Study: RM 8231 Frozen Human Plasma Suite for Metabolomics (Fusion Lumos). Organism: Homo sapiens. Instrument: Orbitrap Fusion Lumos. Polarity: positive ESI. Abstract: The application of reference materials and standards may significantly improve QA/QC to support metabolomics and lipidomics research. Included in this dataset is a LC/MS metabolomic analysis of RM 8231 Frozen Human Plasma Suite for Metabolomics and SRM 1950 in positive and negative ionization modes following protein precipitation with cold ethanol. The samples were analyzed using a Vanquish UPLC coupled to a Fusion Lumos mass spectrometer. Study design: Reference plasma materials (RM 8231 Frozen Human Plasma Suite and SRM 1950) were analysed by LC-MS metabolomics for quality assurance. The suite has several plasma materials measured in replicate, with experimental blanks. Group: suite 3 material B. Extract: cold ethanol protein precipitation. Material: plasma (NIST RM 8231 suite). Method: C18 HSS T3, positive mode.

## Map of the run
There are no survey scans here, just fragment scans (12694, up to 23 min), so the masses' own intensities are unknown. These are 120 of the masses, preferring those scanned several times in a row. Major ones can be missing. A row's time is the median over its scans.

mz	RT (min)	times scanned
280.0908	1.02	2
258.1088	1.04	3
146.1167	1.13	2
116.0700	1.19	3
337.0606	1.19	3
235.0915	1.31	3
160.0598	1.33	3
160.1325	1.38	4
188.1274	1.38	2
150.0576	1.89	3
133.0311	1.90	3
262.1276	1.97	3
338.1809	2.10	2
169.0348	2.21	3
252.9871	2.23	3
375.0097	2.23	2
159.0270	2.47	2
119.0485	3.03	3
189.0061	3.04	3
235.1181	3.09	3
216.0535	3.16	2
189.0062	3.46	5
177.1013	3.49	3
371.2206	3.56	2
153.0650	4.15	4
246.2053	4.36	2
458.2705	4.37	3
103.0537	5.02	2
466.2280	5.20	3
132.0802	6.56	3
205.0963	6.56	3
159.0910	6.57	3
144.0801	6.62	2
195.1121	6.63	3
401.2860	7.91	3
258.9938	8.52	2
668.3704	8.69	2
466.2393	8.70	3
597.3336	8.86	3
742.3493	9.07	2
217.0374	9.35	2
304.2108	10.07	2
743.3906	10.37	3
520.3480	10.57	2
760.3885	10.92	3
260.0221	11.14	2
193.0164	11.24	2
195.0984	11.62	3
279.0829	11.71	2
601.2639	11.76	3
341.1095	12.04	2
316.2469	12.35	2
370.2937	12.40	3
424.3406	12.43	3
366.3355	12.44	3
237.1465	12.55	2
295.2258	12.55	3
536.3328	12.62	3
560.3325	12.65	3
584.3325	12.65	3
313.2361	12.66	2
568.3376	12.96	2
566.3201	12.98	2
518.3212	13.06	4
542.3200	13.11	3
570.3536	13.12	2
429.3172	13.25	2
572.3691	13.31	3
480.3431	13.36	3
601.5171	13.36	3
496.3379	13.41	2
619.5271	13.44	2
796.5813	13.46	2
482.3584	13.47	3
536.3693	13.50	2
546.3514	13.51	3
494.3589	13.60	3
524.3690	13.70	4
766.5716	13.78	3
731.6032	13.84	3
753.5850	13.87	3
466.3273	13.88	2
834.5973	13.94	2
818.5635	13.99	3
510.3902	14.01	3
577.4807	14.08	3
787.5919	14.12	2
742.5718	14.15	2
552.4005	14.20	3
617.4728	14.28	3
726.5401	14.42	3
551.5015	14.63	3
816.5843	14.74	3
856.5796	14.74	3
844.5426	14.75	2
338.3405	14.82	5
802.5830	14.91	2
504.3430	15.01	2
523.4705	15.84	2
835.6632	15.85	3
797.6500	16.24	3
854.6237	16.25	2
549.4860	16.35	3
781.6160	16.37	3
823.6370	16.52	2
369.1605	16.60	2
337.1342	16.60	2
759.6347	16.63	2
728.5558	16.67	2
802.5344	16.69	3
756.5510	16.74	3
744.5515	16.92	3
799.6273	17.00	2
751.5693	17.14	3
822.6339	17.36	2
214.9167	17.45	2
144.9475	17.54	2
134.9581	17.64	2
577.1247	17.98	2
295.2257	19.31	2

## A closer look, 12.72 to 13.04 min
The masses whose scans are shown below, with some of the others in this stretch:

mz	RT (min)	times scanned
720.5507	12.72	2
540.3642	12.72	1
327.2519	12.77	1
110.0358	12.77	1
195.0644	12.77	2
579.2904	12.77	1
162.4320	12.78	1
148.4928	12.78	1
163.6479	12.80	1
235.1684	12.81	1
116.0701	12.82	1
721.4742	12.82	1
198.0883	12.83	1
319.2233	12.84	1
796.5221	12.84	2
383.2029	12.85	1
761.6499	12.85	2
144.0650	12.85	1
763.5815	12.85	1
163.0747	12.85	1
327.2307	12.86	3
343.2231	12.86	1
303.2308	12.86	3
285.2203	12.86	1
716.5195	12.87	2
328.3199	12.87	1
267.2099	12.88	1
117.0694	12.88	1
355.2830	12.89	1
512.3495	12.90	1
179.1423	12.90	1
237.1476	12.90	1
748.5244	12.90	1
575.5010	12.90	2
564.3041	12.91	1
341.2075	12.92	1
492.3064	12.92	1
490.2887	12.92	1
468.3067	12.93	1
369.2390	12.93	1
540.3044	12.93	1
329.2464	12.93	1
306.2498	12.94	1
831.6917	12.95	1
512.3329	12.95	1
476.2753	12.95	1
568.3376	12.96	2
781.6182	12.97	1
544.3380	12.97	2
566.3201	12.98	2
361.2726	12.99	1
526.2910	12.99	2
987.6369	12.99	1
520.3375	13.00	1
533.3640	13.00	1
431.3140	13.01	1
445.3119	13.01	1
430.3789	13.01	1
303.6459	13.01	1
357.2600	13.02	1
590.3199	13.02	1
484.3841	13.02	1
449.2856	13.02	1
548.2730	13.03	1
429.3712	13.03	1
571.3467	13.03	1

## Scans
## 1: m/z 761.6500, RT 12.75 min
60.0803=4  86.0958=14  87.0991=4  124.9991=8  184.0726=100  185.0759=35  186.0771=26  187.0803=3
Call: SM 38:0;O2, C43H89N2O6P, [M+H]+; sphingomyelin by its class-specific fragments.
Fragment ions: m/z 184.0726 C5H15NO4P+ | m/z 124.9991 C2H6O4P+ | m/z 86.0958 C5H12N+

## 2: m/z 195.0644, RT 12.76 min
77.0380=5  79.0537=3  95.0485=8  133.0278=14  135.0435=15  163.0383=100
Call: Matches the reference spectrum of Dimethyl phthalate. Formula C10H10O4, ion [M+H]+, structure COC(=O)c1ccccc1C(=O)OC. Belongs to Benzene and substituted derivatives.
Fragment ions: m/z 163.0383 C9H7O3+ (CH4O lost) | m/z 135.0435 C8H7O2+ from *c1ccccc1C(=O)OC | m/z 133.0278 C8H5O2+ (C2H6O2 lost) | m/z 95.0485 C6H7O+ | m/z 79.0537 C6H7+ | m/z 77.0380 C6H5+ phenyl

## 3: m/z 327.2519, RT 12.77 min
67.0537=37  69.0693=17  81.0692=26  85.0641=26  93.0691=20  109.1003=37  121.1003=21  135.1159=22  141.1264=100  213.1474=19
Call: Composition C19H35O4+; not identified further. Estimated probability 1.00.
Fragment ions: m/z 213.1474 C12H21O3+ | m/z 141.1264 C9H17O+ | m/z 135.1159 C10H15+ | m/z 121.1003 C9H13+ | m/z 109.1003 C8H13+ | m/z 93.0691 C7H9+ | m/z 85.0641 C5H9O+ | m/z 81.0692 C6H9+ | m/z 69.0693 C5H9+ | m/z 67.0537 C5H7+

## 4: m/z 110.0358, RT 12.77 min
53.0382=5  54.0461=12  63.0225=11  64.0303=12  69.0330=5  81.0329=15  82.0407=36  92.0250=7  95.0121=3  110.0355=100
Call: Losses from the precursor: H2O to 92.0250, CO to 82.0407, CH2O2 to 64.0303. Low-mass fragments fit 95.0121 C5H3O2+, 81.0329 C5H5O+, 69.0330 C4H5O+, 63.0225 C5H3+, 53.0382 C4H5+.

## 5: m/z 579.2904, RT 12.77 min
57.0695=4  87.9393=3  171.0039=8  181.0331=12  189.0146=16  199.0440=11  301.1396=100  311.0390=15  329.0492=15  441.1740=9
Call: Best ion formula, uncertain: C32H44NaO8+. Estimated probability 0.76.
Fragment ions: m/z 301.1396 C16H22NaO4+ | m/z 199.0440 C5H11O8+ | m/z 189.0146 C8H6NaO4+ | m/z 181.0331 C5H9O7+ | m/z 57.0695 C4H9+

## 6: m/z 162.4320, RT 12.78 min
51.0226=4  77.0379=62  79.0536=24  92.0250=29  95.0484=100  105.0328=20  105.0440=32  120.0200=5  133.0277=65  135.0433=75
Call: No confident match or formula.

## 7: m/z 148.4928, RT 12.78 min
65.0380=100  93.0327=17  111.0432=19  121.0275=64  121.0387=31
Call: No annotation.

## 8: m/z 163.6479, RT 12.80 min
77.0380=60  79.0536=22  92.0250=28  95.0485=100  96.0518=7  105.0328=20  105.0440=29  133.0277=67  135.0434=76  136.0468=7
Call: Unassigned.

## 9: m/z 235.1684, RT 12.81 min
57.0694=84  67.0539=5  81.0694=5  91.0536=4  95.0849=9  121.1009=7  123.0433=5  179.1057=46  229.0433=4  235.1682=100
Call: Composition C15H23O2+; not identified further. Estimated probability 1.00.
Fragment ions: m/z 235.1682 precursor | m/z 179.1057 C11H15O2+ (C4H8 lost) | m/z 123.0433 C7H7O2+ | m/z 121.1009 C9H13+ | m/z 95.0849 C7H11+ | m/z 91.0536 C7H7+ | m/z 81.0694 C6H9+ | m/z 67.0539 C5H7+ | m/z 57.0694 C4H9+

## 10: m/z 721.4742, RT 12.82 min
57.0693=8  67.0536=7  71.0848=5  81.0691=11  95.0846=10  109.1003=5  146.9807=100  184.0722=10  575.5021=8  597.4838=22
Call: Composition C39H71NaO8P+; not identified further. Another ion of the same compound would help confirm this. Estimated probability 0.97.
Fragment ions: m/z 146.9807 C2H5NaO4P+ | m/z 109.1003 C8H13+ | m/z 95.0846 C7H11+ | m/z 81.0691 C6H9+ | m/z 71.0848 C5H11+ | m/z 67.0536 C5H7+ | m/z 57.0693 C4H9+

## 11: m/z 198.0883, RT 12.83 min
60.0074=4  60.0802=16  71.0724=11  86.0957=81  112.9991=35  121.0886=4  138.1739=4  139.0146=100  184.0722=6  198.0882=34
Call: Composition C6H17NO4P+; not identified further. Estimated probability 1.00.
Fragment ions: m/z 198.0882 precursor | m/z 184.0722 C5H15NO4P+ (CH2 lost) | m/z 139.0146 C3H8O4P+ (C3H9N lost) | m/z 112.9991 CH6O4P+ (C5H11N lost) | m/z 86.0957 C5H12N+ | m/z 60.0802 C3H10N+

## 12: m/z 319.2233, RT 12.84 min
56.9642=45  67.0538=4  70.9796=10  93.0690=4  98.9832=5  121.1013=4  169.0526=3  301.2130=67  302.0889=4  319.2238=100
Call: Best ion formula, uncertain: C18H32NaO3+.

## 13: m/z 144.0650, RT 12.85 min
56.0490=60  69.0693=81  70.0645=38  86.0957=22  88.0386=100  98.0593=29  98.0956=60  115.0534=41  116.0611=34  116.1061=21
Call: Ranked ion formulas (unconfirmed): C6H10NO3+, score 0.86. Assuming C6H10NO3+: fragment formulas: 98.0593 C5H8NO+, 88.0386 C3H6NO2+, 70.0645 C4H8N+, 69.0693 C5H9+, 56.0490 C3H6N+. Losses from the precursor: CH2O2 to 98.0593, C2H2O3 to 70.0645.

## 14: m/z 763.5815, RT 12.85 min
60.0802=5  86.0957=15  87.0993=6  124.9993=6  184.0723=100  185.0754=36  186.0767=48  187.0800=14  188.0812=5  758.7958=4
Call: Low-mass fragments fit 86.0957 C5H12N+, 60.0802 C3H10N+.

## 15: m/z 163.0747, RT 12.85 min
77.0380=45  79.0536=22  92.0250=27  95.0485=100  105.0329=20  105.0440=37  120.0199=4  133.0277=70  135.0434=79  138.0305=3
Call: Composition C10H11O2+; not identified further. Estimated probability 1.00.
Fragment ions: m/z 135.0434 C8H7O2+ (C2H4 lost) | m/z 133.0277 C8H5O2+ (C2H6 lost) | m/z 105.0329 C7H5O+ (C3H6O lost) | m/z 95.0485 C6H7O+ (C4H4O lost) | m/z 92.0250 C6H4O+• | m/z 79.0536 C6H7+ (C4H4O2 lost) | m/z 77.0380 C6H5+ (C4H6O2 lost)

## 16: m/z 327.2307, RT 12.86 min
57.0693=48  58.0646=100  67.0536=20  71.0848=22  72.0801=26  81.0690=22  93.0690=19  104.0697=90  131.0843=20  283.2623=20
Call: Best ion formula, uncertain: C22H31O2+. A better scan would help confirm this. Much of the strong signal is not assigned to this ion.

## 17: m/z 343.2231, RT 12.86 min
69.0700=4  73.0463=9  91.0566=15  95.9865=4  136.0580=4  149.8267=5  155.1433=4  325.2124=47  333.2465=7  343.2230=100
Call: Best ion formula, uncertain: C20H32NaO3+. Estimated probability 0.71.
Candidates for C20H32O3 [M+Na]+, with the chance of each: C=CC(C)(O)CCC1C(=C)CCC2C(C)(C(=O)O)CCCC12C 0.11 | something else 0.89
Fragment ions: m/z 343.2230 precursor | m/z 325.2124 C20H30NaO2+ (H2O lost) | m/z 69.0700 C5H9+

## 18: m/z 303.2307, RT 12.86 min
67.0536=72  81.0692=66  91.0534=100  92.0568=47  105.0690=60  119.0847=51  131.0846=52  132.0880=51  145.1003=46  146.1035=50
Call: Composition C20H31O2+; not identified further. Estimated probability 1.00.
Fragment ions: m/z 145.1003 C11H13+ | m/z 131.0846 C10H11+ | m/z 119.0847 C9H11+ | m/z 105.0690 C8H9+ | m/z 91.0534 C7H7+ | m/z 81.0692 C6H9+ | m/z 67.0536 C5H7+

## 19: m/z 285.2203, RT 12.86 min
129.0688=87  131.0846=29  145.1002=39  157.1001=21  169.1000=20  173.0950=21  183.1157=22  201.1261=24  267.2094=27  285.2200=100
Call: Composition C20H29O+; not identified further. Estimated probability 1.00.
Fragment ions: m/z 285.2200 precursor | m/z 267.2094 C20H27+ (H2O lost) | m/z 201.1261 C14H17O+ (C6H12 lost) | m/z 183.1157 C14H15+ | m/z 173.0950 C12H13O+ | m/z 169.1000 C13H13+ | m/z 157.1001 C12H13+ | m/z 145.1002 C11H13+ | m/z 131.0846 C10H11+ | m/z 129.0688 C10H9+

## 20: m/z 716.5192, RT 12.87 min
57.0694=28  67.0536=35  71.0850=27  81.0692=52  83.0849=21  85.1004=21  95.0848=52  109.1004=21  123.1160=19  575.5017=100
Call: Composition C39H75NO8P+; not identified further. Estimated probability 1.00. Class: Glycerophospholipids.
Fragment ions: m/z 123.1160 C9H15+ | m/z 109.1004 C8H13+ | m/z 95.0848 C7H11+ | m/z 85.1004 C6H13+ | m/z 83.0849 C6H11+ | m/z 81.0692 C6H9+ | m/z 71.0850 C5H11+ | m/z 67.0536 C5H7+ | m/z 57.0694 C4H9+

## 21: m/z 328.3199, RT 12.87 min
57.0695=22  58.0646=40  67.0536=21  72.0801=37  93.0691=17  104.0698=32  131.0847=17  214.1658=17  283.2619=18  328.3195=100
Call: Best ion formula, uncertain: C20H42NO2+. Estimated probability 0.84.
Candidates for C20H38O2 [M+NH4]+, with the chance of each: oleyl acetate, CCCCCCCCC=CCCCCCCCCOC(C)=O 0.10 | something else 0.90
Fragment ions: m/z 328.3195 precursor | m/z 283.2619 C18H35O2+ (C2H7N lost) | m/z 104.0698 C4H10NO2+ | m/z 93.0691 C7H9+ | m/z 72.0801 C4H10N+ | m/z 67.0536 C5H7+ | m/z 58.0646 C3H8N+ | m/z 57.0695 C4H9+

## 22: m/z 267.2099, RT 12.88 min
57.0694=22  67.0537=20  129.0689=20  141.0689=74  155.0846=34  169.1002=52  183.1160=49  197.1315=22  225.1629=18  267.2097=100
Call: Composition C20H27+; not identified further. Estimated probability 0.98.
Fragment ions: m/z 267.2097 precursor | m/z 225.1629 C17H21+ (C3H6 lost) | m/z 197.1315 C15H17+ (C5H10 lost) | m/z 183.1160 C14H15+ (C6H12 lost) | m/z 169.1002 C13H13+ (C7H14 lost) | m/z 155.0846 C12H11+ | m/z 141.0689 C11H9+ | m/z 129.0689 C10H9+ | m/z 67.0537 C5H7+ | m/z 57.0694 C4H9+

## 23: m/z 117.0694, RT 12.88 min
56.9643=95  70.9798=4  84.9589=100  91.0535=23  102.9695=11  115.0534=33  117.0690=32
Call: Best ion formula, uncertain: C9H9+. This spectrum alone may not be enough to confirm it. Much of the strong signal is not assigned to this ion.

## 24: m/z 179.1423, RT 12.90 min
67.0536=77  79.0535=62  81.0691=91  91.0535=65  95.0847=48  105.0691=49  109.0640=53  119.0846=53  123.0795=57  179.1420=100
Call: Composition C12H19O+; not identified further. Estimated probability 1.00.
Fragment ions: m/z 179.1420 precursor | m/z 123.0795 C8H11O+ (C4H8 lost) | m/z 119.0846 C9H11+ (C3H8O lost) | m/z 109.0640 C7H9O+ (C5H10 lost) | m/z 105.0691 C8H9+ (C4H10O lost) | m/z 95.0847 C7H11+ (C5H8O lost) | m/z 91.0535 C7H7+ (C5H12O lost) | m/z 81.0691 C6H9+ (C6H10O lost) | m/z 79.0535 C6H7+ | m/z 67.0536 C5H7+

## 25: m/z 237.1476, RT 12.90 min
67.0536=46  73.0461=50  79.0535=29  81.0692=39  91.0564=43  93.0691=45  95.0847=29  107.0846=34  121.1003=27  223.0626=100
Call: Ion C14H21O3+, likely [M+H]+ of C14H20O3; structure open. Estimated probability 0.76.
Candidates for C14H20O3 [M+H]+, with the chance of each: 3-[(E)-dec-1-enyl]furan-2,5-dione, CCCCCCCCC=CC1=CC(=O)OC1=O 0.10 | something else 0.90
Fragment ions: m/z 121.1003 C9H13+ | m/z 107.0846 C8H11+ | m/z 95.0847 C7H11+ | m/z 93.0691 C7H9+ | m/z 81.0692 C6H9+ | m/z 79.0535 C6H7+ | m/z 67.0536 C5H7+

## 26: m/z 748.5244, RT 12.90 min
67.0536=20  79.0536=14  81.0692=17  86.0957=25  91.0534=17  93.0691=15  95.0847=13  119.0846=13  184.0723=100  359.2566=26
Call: Composition C43H75NO7P+; not identified further. Estimated probability 0.93. Class: Glycerophospholipids. A better scan would help confirm this.
Fragment ions: m/z 359.2566 C23H35O3+ | m/z 184.0723 C5H15NO4P+ | m/z 119.0846 C9H11+ | m/z 95.0847 C7H11+ | m/z 93.0691 C7H9+ | m/z 91.0534 C7H7+ | m/z 86.0957 C5H12N+ | m/z 81.0692 C6H9+ | m/z 79.0536 C6H7+ | m/z 67.0536 C5H7+

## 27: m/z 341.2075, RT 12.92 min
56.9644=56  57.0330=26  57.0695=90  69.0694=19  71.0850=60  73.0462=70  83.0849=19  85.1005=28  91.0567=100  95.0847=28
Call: Ion C20H30NaO3+, likely [M+Na]+ of C20H30O3; structure open. Another ion of the same compound would help confirm this. Estimated probability 0.73.
Fragment ions: m/z 95.0847 C7H11+ | m/z 85.1005 C6H13+ | m/z 83.0849 C6H11+ | m/z 71.0850 C5H11+ | m/z 69.0694 C5H9+ | m/z 57.0695 C4H9+ | m/z 57.0330 C3H5O+

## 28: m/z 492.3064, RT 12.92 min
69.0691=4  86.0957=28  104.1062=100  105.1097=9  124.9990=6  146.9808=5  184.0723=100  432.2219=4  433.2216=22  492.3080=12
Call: Tentatively the lipid LPC 16:2 (C24H46NO7P, [M+H]+). Estimated probability 0.65.
Fragment ions: m/z 492.3080 precursor | m/z 184.0723 C5H15NO4P+ | m/z 124.9990 C2H6O4P+ | m/z 104.1062 C5H14NO+ | m/z 86.0957 C5H12N+

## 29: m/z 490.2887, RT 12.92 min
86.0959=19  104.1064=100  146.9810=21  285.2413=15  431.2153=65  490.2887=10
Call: C22H46NO7P, seen as [M+Na]+: LPC 14:0. Compound class: lysophosphatidylcholine.
Fragment ions: m/z 490.2887 precursor | m/z 285.2413 C17H33O3+ | m/z 146.9810 C2H5NaO4P+ | m/z 104.1064 C5H14NO+ | m/z 86.0959 C5H12N+

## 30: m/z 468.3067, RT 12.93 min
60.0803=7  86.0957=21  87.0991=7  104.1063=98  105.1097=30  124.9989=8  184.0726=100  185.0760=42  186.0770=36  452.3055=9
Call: Elutes with scan 29, and together they fit one molecule, C22H46NO7P, as [M+Na]+ there and [M+H]+ here. Level 3: LPC 14:0 | C22H46NO7P | [M+H]+. The spectrum gives chain length, not branching or attachment site.
Fragment ions: m/z 184.0726 C5H15NO4P+ | m/z 124.9989 C2H6O4P+ | m/z 104.1063 C5H14NO+ | m/z 86.0957 C5H12N+ | m/z 60.0803 C3H10N+

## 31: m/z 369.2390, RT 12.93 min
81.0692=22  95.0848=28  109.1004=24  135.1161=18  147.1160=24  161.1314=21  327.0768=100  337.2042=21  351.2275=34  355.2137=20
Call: Best ion formula, uncertain: C22H34NaO3+. Estimated probability 0.87.
Fragment ions: m/z 351.2275 C22H32NaO2+ (H2O lost) | m/z 161.1314 C12H17+ | m/z 147.1160 C11H15+ | m/z 135.1161 C10H15+ | m/z 109.1004 C8H13+ | m/z 95.0848 C7H11+ | m/z 81.0692 C6H9+

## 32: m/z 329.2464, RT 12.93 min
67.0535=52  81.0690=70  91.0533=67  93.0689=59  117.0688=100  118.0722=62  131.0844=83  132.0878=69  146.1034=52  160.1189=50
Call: Composition C22H33O2+; not identified further. Estimated probability 0.99.
Fragment ions: m/z 131.0844 C10H11+ | m/z 117.0688 C9H9+ | m/z 93.0689 C7H9+ | m/z 91.0533 C7H7+ | m/z 81.0690 C6H9+ | m/z 67.0535 C5H7+

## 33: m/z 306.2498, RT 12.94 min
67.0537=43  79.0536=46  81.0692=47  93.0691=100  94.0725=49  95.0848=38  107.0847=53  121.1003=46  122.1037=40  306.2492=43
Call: Low-mass fragments fit 95.0848 C7H11+, 93.0691 C7H9+, 81.0692 C6H9+, 79.0536 C6H7+, 67.0537 C5H7+.

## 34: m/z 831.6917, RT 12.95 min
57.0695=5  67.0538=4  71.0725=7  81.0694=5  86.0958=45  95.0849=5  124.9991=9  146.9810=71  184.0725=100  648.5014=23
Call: Composition C47H96N2O7P+; not identified further. Another ion of the same compound would help confirm this. Estimated probability 0.95.
Fragment ions: m/z 184.0725 C5H15NO4P+ | m/z 124.9991 C2H6O4P+ | m/z 95.0849 C7H11+ | m/z 86.0958 C5H12N+ | m/z 81.0694 C6H9+ | m/z 67.0538 C5H7+ | m/z 57.0695 C4H9+

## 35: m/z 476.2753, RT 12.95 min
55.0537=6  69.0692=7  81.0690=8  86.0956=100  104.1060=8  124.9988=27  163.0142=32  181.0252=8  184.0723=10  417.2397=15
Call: Tentatively the lipid LPE 18:3 (C23H42NO7P, [M+H]+). Estimated probability 0.51.
Fragment ions: m/z 184.0723 C5H15NO4P+ | m/z 181.0252 C5H10O5P+ | m/z 163.0142 C5H8O4P+ | m/z 124.9988 C2H6O4P+ | m/z 104.1060 C5H14NO+ | m/z 86.0956 C5H12N+ | m/z 81.0690 C6H9+ | m/z 69.0692 C5H9+ | m/z 55.0537 C4H7+

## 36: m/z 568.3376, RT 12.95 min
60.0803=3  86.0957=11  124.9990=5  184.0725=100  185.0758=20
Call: Lipid: LPC 22:6 (C30H50NO7P, [M+H]+).
Fragment ions: m/z 184.0725 C5H15NO4P+ | m/z 124.9990 C2H6O4P+ | m/z 86.0957 C5H12N+

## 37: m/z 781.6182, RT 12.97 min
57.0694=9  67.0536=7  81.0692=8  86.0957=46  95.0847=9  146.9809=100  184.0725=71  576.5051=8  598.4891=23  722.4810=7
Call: Composition C45H86N2O6P+; not identified further.

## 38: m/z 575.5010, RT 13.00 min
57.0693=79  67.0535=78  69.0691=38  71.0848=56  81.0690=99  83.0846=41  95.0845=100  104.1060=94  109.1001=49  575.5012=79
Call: Low-mass fragments fit 109.1001 C8H13+, 104.1060 C5H14NO+, 95.0845 C7H11+, 83.0846 C6H11+, 81.0690 C6H9+, 71.0848 C5H11+, 69.0691 C5H9+, 67.0535 C5H7+, 57.0693 C4H9+. Commonly read as 104.1060 (choline), though other structures fit.

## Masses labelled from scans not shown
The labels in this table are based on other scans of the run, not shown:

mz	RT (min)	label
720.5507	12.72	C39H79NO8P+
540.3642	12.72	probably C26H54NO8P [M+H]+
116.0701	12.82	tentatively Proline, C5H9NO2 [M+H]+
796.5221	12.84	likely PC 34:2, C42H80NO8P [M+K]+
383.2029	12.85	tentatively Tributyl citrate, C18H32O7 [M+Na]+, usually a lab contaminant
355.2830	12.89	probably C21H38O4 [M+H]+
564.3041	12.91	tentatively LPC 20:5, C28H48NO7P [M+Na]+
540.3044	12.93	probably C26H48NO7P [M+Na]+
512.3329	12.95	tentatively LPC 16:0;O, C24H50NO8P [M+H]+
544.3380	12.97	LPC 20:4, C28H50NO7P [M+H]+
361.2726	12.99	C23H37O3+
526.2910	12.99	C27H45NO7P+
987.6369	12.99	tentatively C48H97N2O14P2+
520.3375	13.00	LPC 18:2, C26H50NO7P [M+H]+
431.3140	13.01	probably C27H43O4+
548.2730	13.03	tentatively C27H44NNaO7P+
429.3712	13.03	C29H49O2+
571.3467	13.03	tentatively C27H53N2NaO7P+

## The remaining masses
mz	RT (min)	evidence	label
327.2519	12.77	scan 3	C19H35O4+
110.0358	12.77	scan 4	unlabelled
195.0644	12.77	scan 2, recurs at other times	putatively Dimethyl phthalate, C10H10O4 [M+H]+, usually a lab contaminant (perhaps background, or a peak's tail)
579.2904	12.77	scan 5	tentatively C32H44NaO8+
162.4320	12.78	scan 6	unlabelled
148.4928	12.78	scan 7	unlabelled
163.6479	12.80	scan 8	unlabelled
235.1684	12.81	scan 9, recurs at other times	C15H23O2+ (perhaps background, or a peak's tail)
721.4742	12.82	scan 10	probably C39H71NaO8P+
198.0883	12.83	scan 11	C6H17NO4P+
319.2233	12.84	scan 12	tentatively C18H32NaO3+
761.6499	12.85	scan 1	SM 38:0;O2, C43H89N2O6P [M+H]+
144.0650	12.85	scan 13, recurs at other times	unlabelled (perhaps background, or a peak's tail)
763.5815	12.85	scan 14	unlabelled
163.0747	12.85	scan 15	C10H11O2+
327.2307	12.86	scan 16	tentatively C22H31O2+ (the spectrum may be mixed)
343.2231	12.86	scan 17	tentatively C20H32NaO3+
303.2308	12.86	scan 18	C20H31O2+
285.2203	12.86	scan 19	C20H29O+
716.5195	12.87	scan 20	C39H75NO8P+
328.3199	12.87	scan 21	tentatively C20H42NO2+
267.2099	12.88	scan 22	C20H27+
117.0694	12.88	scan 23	tentatively C9H9+ (the spectrum may be mixed)
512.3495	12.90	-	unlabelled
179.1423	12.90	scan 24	C12H19O+
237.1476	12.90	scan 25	probably C14H20O3 [M+H]+
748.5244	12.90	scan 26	probably C43H75NO7P+
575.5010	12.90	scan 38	unlabelled
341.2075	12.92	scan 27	probably C20H30O3 [M+Na]+
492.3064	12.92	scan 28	tentatively LPC 16:2, C24H46NO7P [M+H]+
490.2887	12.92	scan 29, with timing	probably [M+Na]+ of the molecule that gives 468.3067 (LPC 14:0)
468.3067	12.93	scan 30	LPC 14:0, C22H46NO7P [M+H]+
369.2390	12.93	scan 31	tentatively C22H34NaO3+
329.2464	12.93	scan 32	C22H33O2+
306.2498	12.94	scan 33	unlabelled
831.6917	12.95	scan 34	probably C47H96N2O7P+
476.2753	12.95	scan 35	tentatively LPE 18:3, C23H42NO7P [M+H]+
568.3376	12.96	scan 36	LPC 22:6, C30H50NO7P [M+H]+
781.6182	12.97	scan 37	probably C45H86N2O6P+
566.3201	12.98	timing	probably [M+Na]+ of the molecule that gives 544.3380 (LPC 20:4)
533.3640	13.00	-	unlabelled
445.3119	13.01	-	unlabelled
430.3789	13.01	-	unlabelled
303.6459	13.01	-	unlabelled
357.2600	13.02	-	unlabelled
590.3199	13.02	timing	probably [M+Na]+ of the molecule that gives 568.3376 (LPC 22:6)
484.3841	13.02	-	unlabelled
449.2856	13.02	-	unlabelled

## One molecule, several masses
- At 12.93 min, 2 masses probably come from one molecule, LPC 14:0 (C22H46NO7P): 468.3067 [M+H]+ and 490.2887 [M+Na]+.
- At 12.96 min, 2 masses probably come from one molecule, LPC 22:6 (C30H50NO7P): 568.3376 [M+H]+ and 590.3199 [M+Na]+.
- At 12.97 min, 2 masses probably come from one molecule, LPC 20:4 (C28H50NO7P): 544.3380 [M+H]+ and 566.3201 [M+Na]+.